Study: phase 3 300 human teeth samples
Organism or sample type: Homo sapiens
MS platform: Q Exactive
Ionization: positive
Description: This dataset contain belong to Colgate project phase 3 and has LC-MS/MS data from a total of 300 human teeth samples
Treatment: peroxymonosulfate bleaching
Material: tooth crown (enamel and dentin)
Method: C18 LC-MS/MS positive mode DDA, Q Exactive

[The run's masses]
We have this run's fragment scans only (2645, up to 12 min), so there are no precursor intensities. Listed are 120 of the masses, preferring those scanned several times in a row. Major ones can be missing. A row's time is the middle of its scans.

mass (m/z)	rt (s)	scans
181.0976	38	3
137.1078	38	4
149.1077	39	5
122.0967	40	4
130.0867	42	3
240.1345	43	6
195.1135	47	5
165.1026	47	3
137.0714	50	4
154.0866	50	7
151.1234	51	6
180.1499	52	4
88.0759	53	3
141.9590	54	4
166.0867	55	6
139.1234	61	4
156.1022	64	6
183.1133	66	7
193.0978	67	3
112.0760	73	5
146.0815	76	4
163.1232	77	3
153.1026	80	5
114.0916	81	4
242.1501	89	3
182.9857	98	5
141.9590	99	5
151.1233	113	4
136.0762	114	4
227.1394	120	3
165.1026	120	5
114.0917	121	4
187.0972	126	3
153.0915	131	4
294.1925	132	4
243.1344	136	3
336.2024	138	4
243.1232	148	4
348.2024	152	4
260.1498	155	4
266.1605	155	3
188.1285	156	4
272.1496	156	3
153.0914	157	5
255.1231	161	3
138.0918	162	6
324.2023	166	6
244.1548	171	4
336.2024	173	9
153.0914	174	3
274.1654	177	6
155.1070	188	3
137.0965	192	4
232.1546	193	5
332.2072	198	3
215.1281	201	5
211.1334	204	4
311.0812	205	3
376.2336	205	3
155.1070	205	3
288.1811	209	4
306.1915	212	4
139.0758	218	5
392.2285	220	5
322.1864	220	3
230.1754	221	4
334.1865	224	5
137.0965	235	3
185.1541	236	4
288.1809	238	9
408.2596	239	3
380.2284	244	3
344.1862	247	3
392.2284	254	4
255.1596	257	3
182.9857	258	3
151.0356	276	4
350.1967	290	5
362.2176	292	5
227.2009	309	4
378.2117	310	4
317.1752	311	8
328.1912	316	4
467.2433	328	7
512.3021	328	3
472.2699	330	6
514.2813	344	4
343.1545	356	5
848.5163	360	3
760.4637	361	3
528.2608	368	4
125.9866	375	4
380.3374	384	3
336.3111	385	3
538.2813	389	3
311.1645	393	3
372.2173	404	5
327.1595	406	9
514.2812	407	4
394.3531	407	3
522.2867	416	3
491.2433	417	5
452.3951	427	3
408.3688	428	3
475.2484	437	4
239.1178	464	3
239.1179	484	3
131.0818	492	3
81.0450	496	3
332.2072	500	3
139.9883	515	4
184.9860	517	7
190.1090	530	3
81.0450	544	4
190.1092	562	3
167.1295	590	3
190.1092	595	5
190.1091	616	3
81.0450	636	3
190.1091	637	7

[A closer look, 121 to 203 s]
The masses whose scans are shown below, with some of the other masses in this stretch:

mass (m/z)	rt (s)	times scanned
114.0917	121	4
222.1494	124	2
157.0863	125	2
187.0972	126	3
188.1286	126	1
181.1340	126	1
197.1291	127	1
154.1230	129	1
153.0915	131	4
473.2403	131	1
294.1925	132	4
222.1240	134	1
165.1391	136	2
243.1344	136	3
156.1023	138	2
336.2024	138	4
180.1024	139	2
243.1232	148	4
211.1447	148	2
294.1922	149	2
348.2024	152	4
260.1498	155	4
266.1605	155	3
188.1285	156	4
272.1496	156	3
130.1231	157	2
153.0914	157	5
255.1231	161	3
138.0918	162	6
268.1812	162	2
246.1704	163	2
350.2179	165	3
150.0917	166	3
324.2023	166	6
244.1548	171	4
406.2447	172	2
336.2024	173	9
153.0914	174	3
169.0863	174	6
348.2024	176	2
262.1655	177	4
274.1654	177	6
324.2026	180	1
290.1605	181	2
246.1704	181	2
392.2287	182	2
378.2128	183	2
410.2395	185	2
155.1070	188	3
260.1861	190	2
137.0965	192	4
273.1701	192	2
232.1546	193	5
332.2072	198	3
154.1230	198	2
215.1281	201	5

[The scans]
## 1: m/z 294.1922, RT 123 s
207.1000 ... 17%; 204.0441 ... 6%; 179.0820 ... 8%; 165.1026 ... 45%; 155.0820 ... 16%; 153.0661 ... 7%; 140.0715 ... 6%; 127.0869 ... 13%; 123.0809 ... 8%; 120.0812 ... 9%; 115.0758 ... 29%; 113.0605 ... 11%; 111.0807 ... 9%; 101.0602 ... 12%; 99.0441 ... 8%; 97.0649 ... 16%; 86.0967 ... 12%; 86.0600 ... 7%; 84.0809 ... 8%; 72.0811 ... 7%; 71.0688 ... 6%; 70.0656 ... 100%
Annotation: By mass alone: 165.1026 C9H13N2O+, 155.0820 C7H11N2O2+, 153.0661 C7H9N2O2+, 127.0869 C6H11N2O+, 115.0758 C6H11O2+, 101.0602 C5H9O2+, 86.0967 C5H12N+, 86.0600 C4H8NO+, 84.0809 C5H10N+, 72.0811 C4H10N+, 70.0656 C4H8N+. Often a marker: 70.0656 (proline immonium); isomers are possible. No confident formula. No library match.

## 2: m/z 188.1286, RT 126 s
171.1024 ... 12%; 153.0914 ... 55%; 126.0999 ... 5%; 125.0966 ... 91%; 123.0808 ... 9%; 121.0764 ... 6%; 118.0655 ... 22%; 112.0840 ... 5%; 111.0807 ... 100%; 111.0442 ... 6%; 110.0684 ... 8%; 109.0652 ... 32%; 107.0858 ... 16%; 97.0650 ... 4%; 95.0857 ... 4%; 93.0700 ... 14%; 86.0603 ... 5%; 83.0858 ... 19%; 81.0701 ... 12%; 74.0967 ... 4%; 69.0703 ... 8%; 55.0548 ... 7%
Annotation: The ion is C9H18NO3+.
Peak assignments: 171.1024 C9H15O3+ (loss of NH3) | 153.0914 C9H13O2+ (loss of H2O + NH3) | 125.0966 C8H13O+ (loss of CH5NO2) | 111.0807 C7H11O+ (loss of C2H7NO2) | 111.0442 C6H7O2+ | 109.0652 C7H9O+ | 107.0858 C8H11+ | 97.0650 C6H9O+ (loss of C3H9NO2) | 95.0857 C7H11+ (loss of C2H7NO3) | 93.0700 C7H9+ | 83.0858 C6H11+ | 81.0701 C6H9+ | 69.0703 C5H9+ | 55.0548 C4H7+

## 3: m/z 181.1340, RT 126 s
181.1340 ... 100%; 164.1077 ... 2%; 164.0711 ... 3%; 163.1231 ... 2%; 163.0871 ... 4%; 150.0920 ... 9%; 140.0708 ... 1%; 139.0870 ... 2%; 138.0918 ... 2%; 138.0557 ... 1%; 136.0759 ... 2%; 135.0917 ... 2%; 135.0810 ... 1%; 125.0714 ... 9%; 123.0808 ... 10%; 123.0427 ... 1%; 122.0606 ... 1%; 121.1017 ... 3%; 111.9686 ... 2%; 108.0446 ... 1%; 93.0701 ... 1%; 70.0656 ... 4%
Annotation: The ion is C10H17N2O+.
Peak assignments: 181.1340 C10H17N2O+ precursor | 164.1077 C10H14NO+ (loss of NH3) | 163.1231 C10H15N2+ (loss of H2O) | 150.0920 C9H12NO+ (loss of CH5N) | 139.0870 C7H11N2O+ (loss of C3H6) | 138.0918 C8H12NO+ (loss of C2H5N) | 136.0759 C8H10NO+ (loss of C2H7N) | 135.0917 C8H11N2+ (loss of C2H6O) | 135.0810 C9H11O+ (loss of CH6N2) | 125.0714 C6H9N2O+ (loss of C4H8) | 122.0606 C7H8NO+ (loss of C3H9N) | 121.1017 C9H13+ (loss of CH4N2O) | 108.0446 C6H6NO+ (loss of C4H11N) | 93.0701 C7H9+ (loss of C3H8N2O) | 70.0656 C4H8N+

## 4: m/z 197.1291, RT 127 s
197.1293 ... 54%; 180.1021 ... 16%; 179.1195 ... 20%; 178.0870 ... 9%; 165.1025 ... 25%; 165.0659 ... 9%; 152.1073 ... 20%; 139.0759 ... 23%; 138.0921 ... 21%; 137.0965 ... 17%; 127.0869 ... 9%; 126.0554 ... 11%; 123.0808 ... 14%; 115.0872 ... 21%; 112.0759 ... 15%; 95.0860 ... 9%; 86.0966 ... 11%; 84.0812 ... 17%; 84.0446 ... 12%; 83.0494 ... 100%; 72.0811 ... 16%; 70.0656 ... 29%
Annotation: The ion is C10H17N2O2+.
Peak assignments: 197.1293 C10H17N2O2+ precursor | 180.1021 C10H14NO2+ (loss of NH3) | 165.1025 C9H13N2O+ (loss of CH4O) | 152.1073 C9H14NO+ (loss of CH3NO) | 139.0759 C8H11O2+ (loss of C2H6N2) | 138.0921 C8H12NO+ (loss of C2H5NO) | 137.0965 C9H13O+ (loss of CH4N2O) | 127.0869 C6H11N2O+ (loss of C4H6O) | 126.0554 C6H8NO2+ (loss of C4H9N) | 115.0872 C5H11N2O+ (loss of C5H6O) | 112.0759 C6H10NO+ (loss of C4H7NO) | 95.0860 C7H11+ | 86.0966 C5H12N+ | 84.0812 C5H10N+ | 84.0446 C4H6NO+ | 83.0494 C5H7O+ | 72.0811 C4H10N+ | 70.0656 C4H8N+

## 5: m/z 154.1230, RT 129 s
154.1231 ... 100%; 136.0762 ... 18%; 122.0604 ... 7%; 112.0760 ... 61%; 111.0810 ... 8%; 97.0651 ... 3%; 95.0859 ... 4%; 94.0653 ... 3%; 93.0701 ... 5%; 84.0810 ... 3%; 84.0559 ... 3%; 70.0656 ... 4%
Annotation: The ion is C9H16NO+.
Peak assignments: 154.1231 C9H16NO+ precursor | 112.0760 C6H10NO+ (loss of C3H6) | 111.0810 C7H11O+ (loss of C2H5N) | 97.0651 C6H9O+ (loss of C3H7N) | 95.0859 C7H11+ (loss of C2H5NO) | 94.0653 C6H8N+ (loss of C3H8O) | 93.0701 C7H9+ (loss of C2H7NO) | 84.0810 C5H10N+ (loss of C4H6O) | 70.0656 C4H8N+ (loss of C5H8O)

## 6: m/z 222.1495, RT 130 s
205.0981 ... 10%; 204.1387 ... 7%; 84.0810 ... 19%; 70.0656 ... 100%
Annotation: The ion is C13H20NO2+.
Peak assignments: 204.1387 C13H18NO+ (loss of H2O) | 84.0810 C5H10N+ | 70.0656 C4H8N+

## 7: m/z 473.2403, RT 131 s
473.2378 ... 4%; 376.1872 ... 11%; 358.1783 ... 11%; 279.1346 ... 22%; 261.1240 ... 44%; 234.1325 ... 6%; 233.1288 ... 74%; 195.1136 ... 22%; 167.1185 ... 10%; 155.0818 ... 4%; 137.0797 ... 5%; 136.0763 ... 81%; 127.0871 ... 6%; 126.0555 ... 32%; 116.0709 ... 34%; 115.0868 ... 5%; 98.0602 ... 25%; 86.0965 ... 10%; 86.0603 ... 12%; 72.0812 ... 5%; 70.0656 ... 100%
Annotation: Likely formula C24H32N4O6 ([M+H]+, ion C24H33N4O6+).
Peak assignments: 473.2378 C24H33N4O6+ precursor | 376.1872 C19H26N3O5+ (loss of C5H7NO) | 358.1783 C21H26O5+• | 279.1346 C14H19N2O4+ | 261.1240 C14H17N2O3+ | 233.1288 C13H17N2O2+ | 195.1136 C10H15N2O2+ | 167.1185 C9H15N2O+ | 155.0818 C7H11N2O2+ | 136.0763 C8H10NO+ | 127.0871 C6H11N2O+ | 126.0555 C6H8NO2+ | 116.0709 C5H10NO2+ | 115.0868 C5H11N2O+ | 98.0602 C5H8NO+ | 86.0965 C5H12N+ | 86.0603 C4H8NO+ | 72.0812 C4H10N+ | 70.0656 C4H8N+
Ranked candidates for C24H32N4O6 [M+H]+: O=C(O)C1CCCN1C(=O)C(Cc1ccc(O)cc1)NC(=O)C1CCCN1C(=O)C1CCCN1 (in silico) (0.23) | not listed (0.77)

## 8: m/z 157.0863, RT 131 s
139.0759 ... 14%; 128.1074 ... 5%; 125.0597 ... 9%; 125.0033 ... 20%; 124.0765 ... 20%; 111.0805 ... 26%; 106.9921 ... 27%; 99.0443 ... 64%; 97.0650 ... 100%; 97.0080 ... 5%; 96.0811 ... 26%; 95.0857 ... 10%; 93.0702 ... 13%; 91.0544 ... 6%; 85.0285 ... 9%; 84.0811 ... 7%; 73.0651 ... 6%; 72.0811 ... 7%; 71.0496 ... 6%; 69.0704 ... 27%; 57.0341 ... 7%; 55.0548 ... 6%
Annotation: The ion is C8H13O3+.
Peak assignments: 139.0759 C8H11O2+ (loss of H2O) | 125.0597 C7H9O2+ (loss of CH4O) | 111.0805 C7H11O+ (loss of CH2O2) | 99.0443 C5H7O2+ (loss of C3H6O) | 97.0650 C6H9O+ (loss of C2H4O2) | 95.0857 C7H11+ (loss of CH2O3) | 93.0702 C7H9+ (loss of CH2O2 + H2O) | 91.0544 C7H7+ | 85.0285 C4H5O2+ (loss of C4H8O) | 73.0651 C4H9O+ (loss of C4H4O2) | 71.0496 C4H7O+ (loss of C4H6O2) | 69.0704 C5H9+ (loss of C3H4O3) | 57.0341 C3H5O+ | 55.0548 C4H7+

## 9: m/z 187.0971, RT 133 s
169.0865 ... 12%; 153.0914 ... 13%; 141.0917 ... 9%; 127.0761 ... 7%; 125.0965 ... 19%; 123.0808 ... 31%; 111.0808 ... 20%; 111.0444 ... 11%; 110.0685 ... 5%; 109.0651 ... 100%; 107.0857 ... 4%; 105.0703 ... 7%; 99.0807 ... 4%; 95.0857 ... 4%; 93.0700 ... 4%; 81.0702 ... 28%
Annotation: The ion is C9H15O4+.
Peak assignments: 169.0865 C9H13O3+ (loss of H2O) | 141.0917 C8H13O2+ (loss of CH2O2) | 127.0761 C7H11O2+ (loss of C2H4O2) | 125.0965 C8H13O+ (loss of CH2O3) | 111.0808 C7H11O+ (loss of C2H4O3) | 111.0444 C6H7O2+ (loss of C3H8O2) | 109.0651 C7H9O+ (loss of C2H6O3) | 107.0857 C8H11+ (loss of CH4O4) | 105.0703 C8H9+ | 99.0807 C6H11O+ (loss of C3H4O3) | 95.0857 C7H11+ (loss of C2H4O4) | 93.0700 C7H9+ (loss of C2H6O4) | 81.0702 C6H9+

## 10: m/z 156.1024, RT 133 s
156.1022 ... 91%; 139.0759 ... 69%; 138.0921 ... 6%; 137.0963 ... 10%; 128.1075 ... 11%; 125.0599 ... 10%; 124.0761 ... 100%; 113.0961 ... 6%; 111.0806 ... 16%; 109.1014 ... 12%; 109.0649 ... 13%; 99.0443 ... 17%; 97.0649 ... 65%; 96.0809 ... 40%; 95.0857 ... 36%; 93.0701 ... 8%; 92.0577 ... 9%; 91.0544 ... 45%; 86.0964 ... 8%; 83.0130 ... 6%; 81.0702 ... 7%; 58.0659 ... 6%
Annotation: The ion is C8H14NO2+.
Peak assignments: 156.1022 C8H14NO2+ precursor | 139.0759 C8H11O2+ (loss of NH3) | 138.0921 C8H12NO+ (loss of H2O) | 128.1075 C7H14NO+ (loss of CO) | 125.0599 C7H9O2+ (loss of CH5N) | 124.0761 C7H10NO+ (loss of CH4O) | 113.0961 C7H13O+ (loss of HNCO) | 111.0806 C7H11O+ (loss of CH3NO) | 109.0649 C7H9O+ (loss of CH5NO) | 99.0443 C5H7O2+ (loss of C3H7N) | 97.0649 C6H9O+ (loss of C2H5NO) | 96.0809 C6H10N+ (loss of C2H4O2) | 95.0857 C7H11+ (loss of CH3NO2) | 93.0701 C7H9+ (loss of CH5NO2) | 91.0544 C7H7+ | 86.0964 C5H12N+ (loss of C3H2O2) | 83.0130 C4H3O2+ (loss of C4H11N) | 81.0702 C6H9+ (loss of C2H5NO2) | 58.0659 C3H8N+ (loss of C5H6O2)

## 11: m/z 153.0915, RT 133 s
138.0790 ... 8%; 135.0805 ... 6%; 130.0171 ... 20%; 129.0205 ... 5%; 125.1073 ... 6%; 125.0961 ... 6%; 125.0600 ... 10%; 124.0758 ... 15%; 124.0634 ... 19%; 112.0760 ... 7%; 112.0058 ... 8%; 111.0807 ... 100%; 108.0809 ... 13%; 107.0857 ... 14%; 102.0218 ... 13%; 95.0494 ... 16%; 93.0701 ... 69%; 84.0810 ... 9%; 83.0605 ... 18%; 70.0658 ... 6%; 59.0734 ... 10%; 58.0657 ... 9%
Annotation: The ion is C9H13O2+.
Peak assignments: 135.0805 C9H11O+ (loss of H2O) | 125.0961 C8H13O+ (loss of CO) | 125.0600 C7H9O2+ (loss of C2H4) | 111.0807 C7H11O+ (loss of C2H2O) | 107.0857 C8H11+ (loss of CH2O2) | 95.0494 C6H7O+ (loss of C3H6O) | 93.0701 C7H9+ (loss of C2H4O2)

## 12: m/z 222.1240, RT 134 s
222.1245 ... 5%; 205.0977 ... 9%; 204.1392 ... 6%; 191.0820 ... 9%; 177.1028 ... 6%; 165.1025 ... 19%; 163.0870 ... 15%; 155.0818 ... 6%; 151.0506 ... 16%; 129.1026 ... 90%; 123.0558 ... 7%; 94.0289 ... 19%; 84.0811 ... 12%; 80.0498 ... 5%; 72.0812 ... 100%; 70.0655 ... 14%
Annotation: Likely formula C11H15N3O2 ([M+H]+, ion C11H16N3O2+).
Peak assignments: 222.1245 C11H16N3O2+ precursor | 205.0977 C11H13N2O2+ (loss of NH3) | 191.0820 C10H11N2O2+ (loss of CH5N) | 177.1028 C10H13N2O+ (loss of CH3NO) | 165.1025 C9H13N2O+ (loss of C2H3NO) | 163.0870 C9H11N2O+ (loss of C2H5NO) | 155.0818 C7H11N2O2+ (loss of C4H5N) | 151.0506 C7H7N2O2+ (loss of C4H9N) | 129.1026 C6H13N2O+ (loss of C5H3NO) | 123.0558 C6H7N2O+ (loss of C5H9NO) | 94.0289 C5H4NO+ | 84.0811 C5H10N+ | 80.0498 C5H6N+ | 72.0812 C4H10N+ | 70.0655 C4H8N+

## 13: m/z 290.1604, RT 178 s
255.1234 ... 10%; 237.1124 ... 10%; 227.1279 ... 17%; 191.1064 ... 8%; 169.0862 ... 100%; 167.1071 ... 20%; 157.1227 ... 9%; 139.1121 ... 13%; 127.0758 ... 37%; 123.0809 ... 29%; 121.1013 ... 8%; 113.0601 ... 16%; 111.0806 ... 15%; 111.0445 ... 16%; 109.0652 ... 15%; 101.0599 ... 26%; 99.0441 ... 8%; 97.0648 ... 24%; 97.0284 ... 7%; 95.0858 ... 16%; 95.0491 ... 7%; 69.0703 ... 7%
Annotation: Likely formula C13H20O6 ([M+NH4]+, ion C13H24NO6+).
Peak assignments: 255.1234 C13H19O5+ (loss of H2O + NH3) | 237.1124 C13H17O4+ (loss of 2 H2O + NH3) | 227.1279 C12H19O4+ (loss of CH5NO2) | 191.1064 C12H15O2+ | 169.0862 C9H13O3+ | 167.1071 C10H15O2+ | 157.1227 C9H17O2+ | 139.1121 C9H15O+ | 127.0758 C7H11O2+ | 121.1013 C9H13+ | 113.0601 C6H9O2+ | 111.0806 C7H11O+ | 111.0445 C6H7O2+ | 109.0652 C7H9O+ | 101.0599 C5H9O2+ | 99.0441 C5H7O2+ | 97.0648 C6H9O+ | 97.0284 C5H5O2+ | 95.0858 C7H11+ | 95.0491 C6H7O+ | 69.0703 C5H9+

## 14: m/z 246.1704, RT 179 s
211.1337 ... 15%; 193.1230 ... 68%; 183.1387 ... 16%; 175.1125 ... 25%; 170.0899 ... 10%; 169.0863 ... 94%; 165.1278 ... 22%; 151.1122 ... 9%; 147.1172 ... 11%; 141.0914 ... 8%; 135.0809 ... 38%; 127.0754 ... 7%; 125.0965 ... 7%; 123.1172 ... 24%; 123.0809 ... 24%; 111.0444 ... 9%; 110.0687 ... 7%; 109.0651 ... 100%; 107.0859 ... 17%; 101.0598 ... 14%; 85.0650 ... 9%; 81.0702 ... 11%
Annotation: The ion is C12H24NO4+.
Peak assignments: 211.1337 C12H19O3+ (loss of H2O + NH3) | 193.1230 C12H17O2+ (loss of 2 H2O + NH3) | 183.1387 C11H19O2+ (loss of CH5NO2) | 175.1125 C12H15O+ | 169.0863 C9H13O3+ | 165.1278 C11H17O+ | 151.1122 C10H15O+ | 147.1172 C11H15+ | 141.0914 C8H13O2+ | 135.0809 C9H11O+ | 127.0754 C7H11O2+ | 125.0965 C8H13O+ | 123.1172 C9H15+ | 111.0444 C6H7O2+ | 109.0651 C7H9O+ | 107.0859 C8H11+ | 101.0598 C5H9O2+ | 85.0650 C5H9O+ | 81.0702 C6H9+

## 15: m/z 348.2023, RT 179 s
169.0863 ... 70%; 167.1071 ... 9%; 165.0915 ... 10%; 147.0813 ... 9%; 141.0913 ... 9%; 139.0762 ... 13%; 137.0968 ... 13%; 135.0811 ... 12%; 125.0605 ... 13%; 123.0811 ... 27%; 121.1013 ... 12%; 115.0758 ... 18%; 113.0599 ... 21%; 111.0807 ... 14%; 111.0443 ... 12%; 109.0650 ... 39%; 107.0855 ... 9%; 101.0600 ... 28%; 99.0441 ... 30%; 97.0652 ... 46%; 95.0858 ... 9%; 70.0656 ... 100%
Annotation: Best ion formula, uncertain: C16H30NO7+.
Peak assignments: 169.0863 C9H13O3+ | 167.1071 C10H15O2+ | 165.0915 C10H13O2+ | 147.0813 C10H11O+ | 141.0913 C8H13O2+ | 139.0762 C8H11O2+ | 137.0968 C9H13O+ | 135.0811 C9H11O+ | 125.0605 C7H9O2+ | 121.1013 C9H13+ | 115.0758 C6H11O2+ | 113.0599 C6H9O2+ | 111.0807 C7H11O+ | 111.0443 C6H7O2+ | 109.0650 C7H9O+ | 107.0855 C8H11+ | 101.0600 C5H9O2+ | 99.0441 C5H7O2+ | 97.0652 C6H9O+ | 95.0858 C7H11+

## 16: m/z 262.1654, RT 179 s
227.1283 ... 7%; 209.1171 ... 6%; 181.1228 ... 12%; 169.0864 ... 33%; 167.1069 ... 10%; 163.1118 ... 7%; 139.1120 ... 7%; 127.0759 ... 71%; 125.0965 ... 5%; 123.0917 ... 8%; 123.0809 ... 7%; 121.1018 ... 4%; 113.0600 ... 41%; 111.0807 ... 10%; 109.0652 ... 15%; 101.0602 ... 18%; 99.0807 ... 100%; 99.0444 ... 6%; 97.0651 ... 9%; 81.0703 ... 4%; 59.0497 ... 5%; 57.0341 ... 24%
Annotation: Likely formula C12H20O5 ([M+NH4]+, ion C12H24NO5+).
Peak assignments: 227.1283 C12H19O4+ (loss of H2O + NH3) | 209.1171 C12H17O3+ (loss of 2 H2O + NH3) | 181.1228 C11H17O2+ | 169.0864 C9H13O3+ | 167.1069 C10H15O2+ | 163.1118 C11H15O+ | 139.1120 C9H15O+ | 127.0759 C7H11O2+ | 125.0965 C8H13O+ | 121.1018 C9H13+ | 113.0600 C6H9O2+ | 111.0807 C7H11O+ | 109.0652 C7H9O+ | 101.0602 C5H9O2+ | 99.0807 C6H11O+ | 99.0444 C5H7O2+ | 97.0651 C6H9O+ | 81.0703 C6H9+ | 59.0497 C3H7O+ | 57.0341 C3H5O+

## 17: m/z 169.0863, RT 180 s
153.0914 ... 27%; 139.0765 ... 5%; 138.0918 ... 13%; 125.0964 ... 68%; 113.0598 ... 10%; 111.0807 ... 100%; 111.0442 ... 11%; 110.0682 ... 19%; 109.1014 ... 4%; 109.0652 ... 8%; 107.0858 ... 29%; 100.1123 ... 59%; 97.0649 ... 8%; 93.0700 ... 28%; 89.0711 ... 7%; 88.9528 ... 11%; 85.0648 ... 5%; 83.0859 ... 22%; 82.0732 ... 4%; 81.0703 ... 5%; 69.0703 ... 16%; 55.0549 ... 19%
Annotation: The ion is C9H13O3+.
Peak assignments: 139.0765 C8H11O2+ (loss of CH2O) | 125.0964 C8H13O+ (loss of CO2) | 113.0598 C6H9O2+ (loss of C3H4O) | 111.0807 C7H11O+ (loss of C2H2O2) | 111.0442 C6H7O2+ (loss of C3H6O) | 109.0652 C7H9O+ (loss of C2H4O2) | 107.0858 C8H11+ (loss of CH2O3) | 97.0649 C6H9O+ (loss of C3H4O2) | 93.0700 C7H9+ (loss of C2H4O3) | 85.0648 C5H9O+ (loss of C4H4O2) | 83.0859 C6H11+ (loss of C3H2O3) | 81.0703 C6H9+ (loss of C3H4O3) | 69.0703 C5H9+ | 55.0549 C4H7+

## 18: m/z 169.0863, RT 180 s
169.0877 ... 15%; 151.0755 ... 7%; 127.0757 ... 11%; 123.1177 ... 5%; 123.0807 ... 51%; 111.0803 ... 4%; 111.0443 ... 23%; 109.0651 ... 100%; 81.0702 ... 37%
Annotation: The ion is C9H13O3+.
Peak assignments: 169.0877 C9H13O3+ precursor | 151.0755 C9H11O2+ (loss of H2O) | 127.0757 C7H11O2+ (loss of C2H2O) | 111.0803 C7H11O+ (loss of C2H2O2) | 111.0443 C6H7O2+ (loss of C3H6O) | 109.0651 C7H9O+ (loss of C2H4O2) | 81.0702 C6H9+ (loss of C3H4O3)

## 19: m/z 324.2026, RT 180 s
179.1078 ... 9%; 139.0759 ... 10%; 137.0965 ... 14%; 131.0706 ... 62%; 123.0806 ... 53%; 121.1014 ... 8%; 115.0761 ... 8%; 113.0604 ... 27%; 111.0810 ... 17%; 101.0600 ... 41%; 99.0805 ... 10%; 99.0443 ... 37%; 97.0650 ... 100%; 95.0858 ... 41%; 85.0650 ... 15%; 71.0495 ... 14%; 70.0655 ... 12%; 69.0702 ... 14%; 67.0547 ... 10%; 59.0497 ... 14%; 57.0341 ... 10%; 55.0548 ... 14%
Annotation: Likely formula C14H26O7 ([M+NH4]+, ion C14H30NO7+).
Peak assignments: 179.1078 C11H15O2+ | 139.0759 C8H11O2+ | 137.0965 C9H13O+ | 131.0706 C6H11O3+ | 121.1014 C9H13+ | 115.0761 C6H11O2+ | 113.0604 C6H9O2+ | 111.0810 C7H11O+ | 101.0600 C5H9O2+ | 99.0805 C6H11O+ | 99.0443 C5H7O2+ | 97.0650 C6H9O+ | 95.0858 C7H11+ | 85.0650 C5H9O+ | 71.0495 C4H7O+ | 69.0702 C5H9+ | 67.0547 C5H7+ | 59.0497 C3H7O+ | 57.0341 C3H5O+ | 55.0548 C4H7+

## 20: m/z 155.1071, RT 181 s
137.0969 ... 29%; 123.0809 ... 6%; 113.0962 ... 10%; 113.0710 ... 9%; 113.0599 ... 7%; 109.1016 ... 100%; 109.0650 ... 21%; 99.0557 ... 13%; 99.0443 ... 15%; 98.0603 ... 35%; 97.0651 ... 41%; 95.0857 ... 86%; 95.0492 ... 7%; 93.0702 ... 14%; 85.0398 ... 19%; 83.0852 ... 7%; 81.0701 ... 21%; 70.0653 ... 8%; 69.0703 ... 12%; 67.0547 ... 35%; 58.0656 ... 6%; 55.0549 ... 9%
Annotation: Likely formula C9H14O2 ([M+H]+, ion C9H15O2+).
Peak assignments: 137.0969 C9H13O+ (loss of H2O) | 113.0962 C7H13O+ (loss of C2H2O) | 113.0599 C6H9O2+ (loss of C3H6) | 109.1016 C8H13+ (loss of CH2O2) | 109.0650 C7H9O+ (loss of C2H6O) | 99.0443 C5H7O2+ (loss of C4H8) | 97.0651 C6H9O+ (loss of C3H6O) | 95.0857 C7H11+ (loss of C2H4O2) | 95.0492 C6H7O+ (loss of C3H8O) | 93.0702 C7H9+ (loss of C2H6O2) | 83.0852 C6H11+ (loss of C3H4O2) | 81.0701 C6H9+ (loss of C3H6O2) | 69.0703 C5H9+ (loss of C4H6O2) | 67.0547 C5H7+ (loss of C4H8O2) | 55.0549 C4H7+

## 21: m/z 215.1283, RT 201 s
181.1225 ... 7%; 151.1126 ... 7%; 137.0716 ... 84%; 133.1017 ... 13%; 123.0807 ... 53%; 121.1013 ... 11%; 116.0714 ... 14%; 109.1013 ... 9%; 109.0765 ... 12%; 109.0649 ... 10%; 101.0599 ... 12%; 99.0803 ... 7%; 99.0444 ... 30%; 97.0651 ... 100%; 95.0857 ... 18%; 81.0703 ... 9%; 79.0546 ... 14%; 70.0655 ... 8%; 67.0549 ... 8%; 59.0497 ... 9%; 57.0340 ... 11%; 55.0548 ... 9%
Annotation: Likely formula C11H18O4 ([M+H]+, ion C11H19O4+).
Peak assignments: 151.1126 C10H15O+ (loss of CH2O2 + H2O) | 133.1017 C10H13+ | 121.1013 C9H13+ (loss of C2H6O4) | 109.1013 C8H13+ | 109.0649 C7H9O+ | 101.0599 C5H9O2+ | 99.0803 C6H11O+ | 99.0444 C5H7O2+ | 97.0651 C6H9O+ | 95.0857 C7H11+ | 81.0703 C6H9+ | 79.0546 C6H7+ | 67.0549 C5H7+ | 59.0497 C3H7O+ | 57.0340 C3H5O+ | 55.0548 C4H7+

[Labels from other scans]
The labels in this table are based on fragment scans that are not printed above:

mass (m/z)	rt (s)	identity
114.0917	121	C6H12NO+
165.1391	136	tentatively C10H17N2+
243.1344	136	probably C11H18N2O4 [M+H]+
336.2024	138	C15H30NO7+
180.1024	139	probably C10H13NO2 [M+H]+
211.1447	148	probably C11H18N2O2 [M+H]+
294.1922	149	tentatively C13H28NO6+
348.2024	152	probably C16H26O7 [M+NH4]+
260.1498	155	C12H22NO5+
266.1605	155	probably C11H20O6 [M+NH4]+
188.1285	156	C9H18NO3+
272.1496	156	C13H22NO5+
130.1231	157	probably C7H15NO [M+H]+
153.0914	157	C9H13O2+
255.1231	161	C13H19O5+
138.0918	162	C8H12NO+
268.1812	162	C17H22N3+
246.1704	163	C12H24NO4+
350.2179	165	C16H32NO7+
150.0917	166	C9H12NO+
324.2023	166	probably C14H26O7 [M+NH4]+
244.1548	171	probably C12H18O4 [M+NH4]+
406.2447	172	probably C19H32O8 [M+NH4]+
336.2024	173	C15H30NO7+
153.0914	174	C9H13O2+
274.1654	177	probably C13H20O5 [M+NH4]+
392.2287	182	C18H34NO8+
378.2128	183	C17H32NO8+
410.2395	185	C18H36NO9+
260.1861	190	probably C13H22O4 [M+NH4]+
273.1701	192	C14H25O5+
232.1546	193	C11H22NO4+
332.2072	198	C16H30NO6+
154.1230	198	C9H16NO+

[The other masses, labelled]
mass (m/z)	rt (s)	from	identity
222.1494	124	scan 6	C13H20NO2+
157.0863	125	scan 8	C8H13O3+
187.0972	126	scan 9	C9H15O4+
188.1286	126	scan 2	C9H18NO3+
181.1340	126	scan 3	C10H17N2O+
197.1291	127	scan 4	C10H17N2O2+
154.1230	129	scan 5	C9H16NO+
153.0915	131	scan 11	C9H13O2+
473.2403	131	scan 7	probably C24H32N4O6 [M+H]+
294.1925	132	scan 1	no label
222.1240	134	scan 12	probably C11H15N3O2 [M+H]+
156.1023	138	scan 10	C8H14NO2+
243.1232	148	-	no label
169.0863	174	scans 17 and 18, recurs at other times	C9H13O3+ (perhaps background, or a peak's tail)
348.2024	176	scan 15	tentatively C16H30NO7+
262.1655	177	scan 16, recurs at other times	probably C12H20O5 [M+NH4]+ (perhaps background, or a peak's tail)
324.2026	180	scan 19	probably C14H26O7 [M+NH4]+
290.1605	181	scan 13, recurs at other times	probably C13H20O6 [M+NH4]+ (perhaps background, or a peak's tail)
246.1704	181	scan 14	C12H24NO4+
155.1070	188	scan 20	probably C9H14O2 [M+H]+
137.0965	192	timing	probably [M+H-H2O]+ of the molecule that gives 155.1070 (C9H14O2)
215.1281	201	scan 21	probably C11H18O4 [M+H]+

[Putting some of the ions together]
- At 188 s, 2 masses probably come from one molecule, C9H14O2: 155.1070 [M+H]+ and 137.0965 [M+H-H2O]+.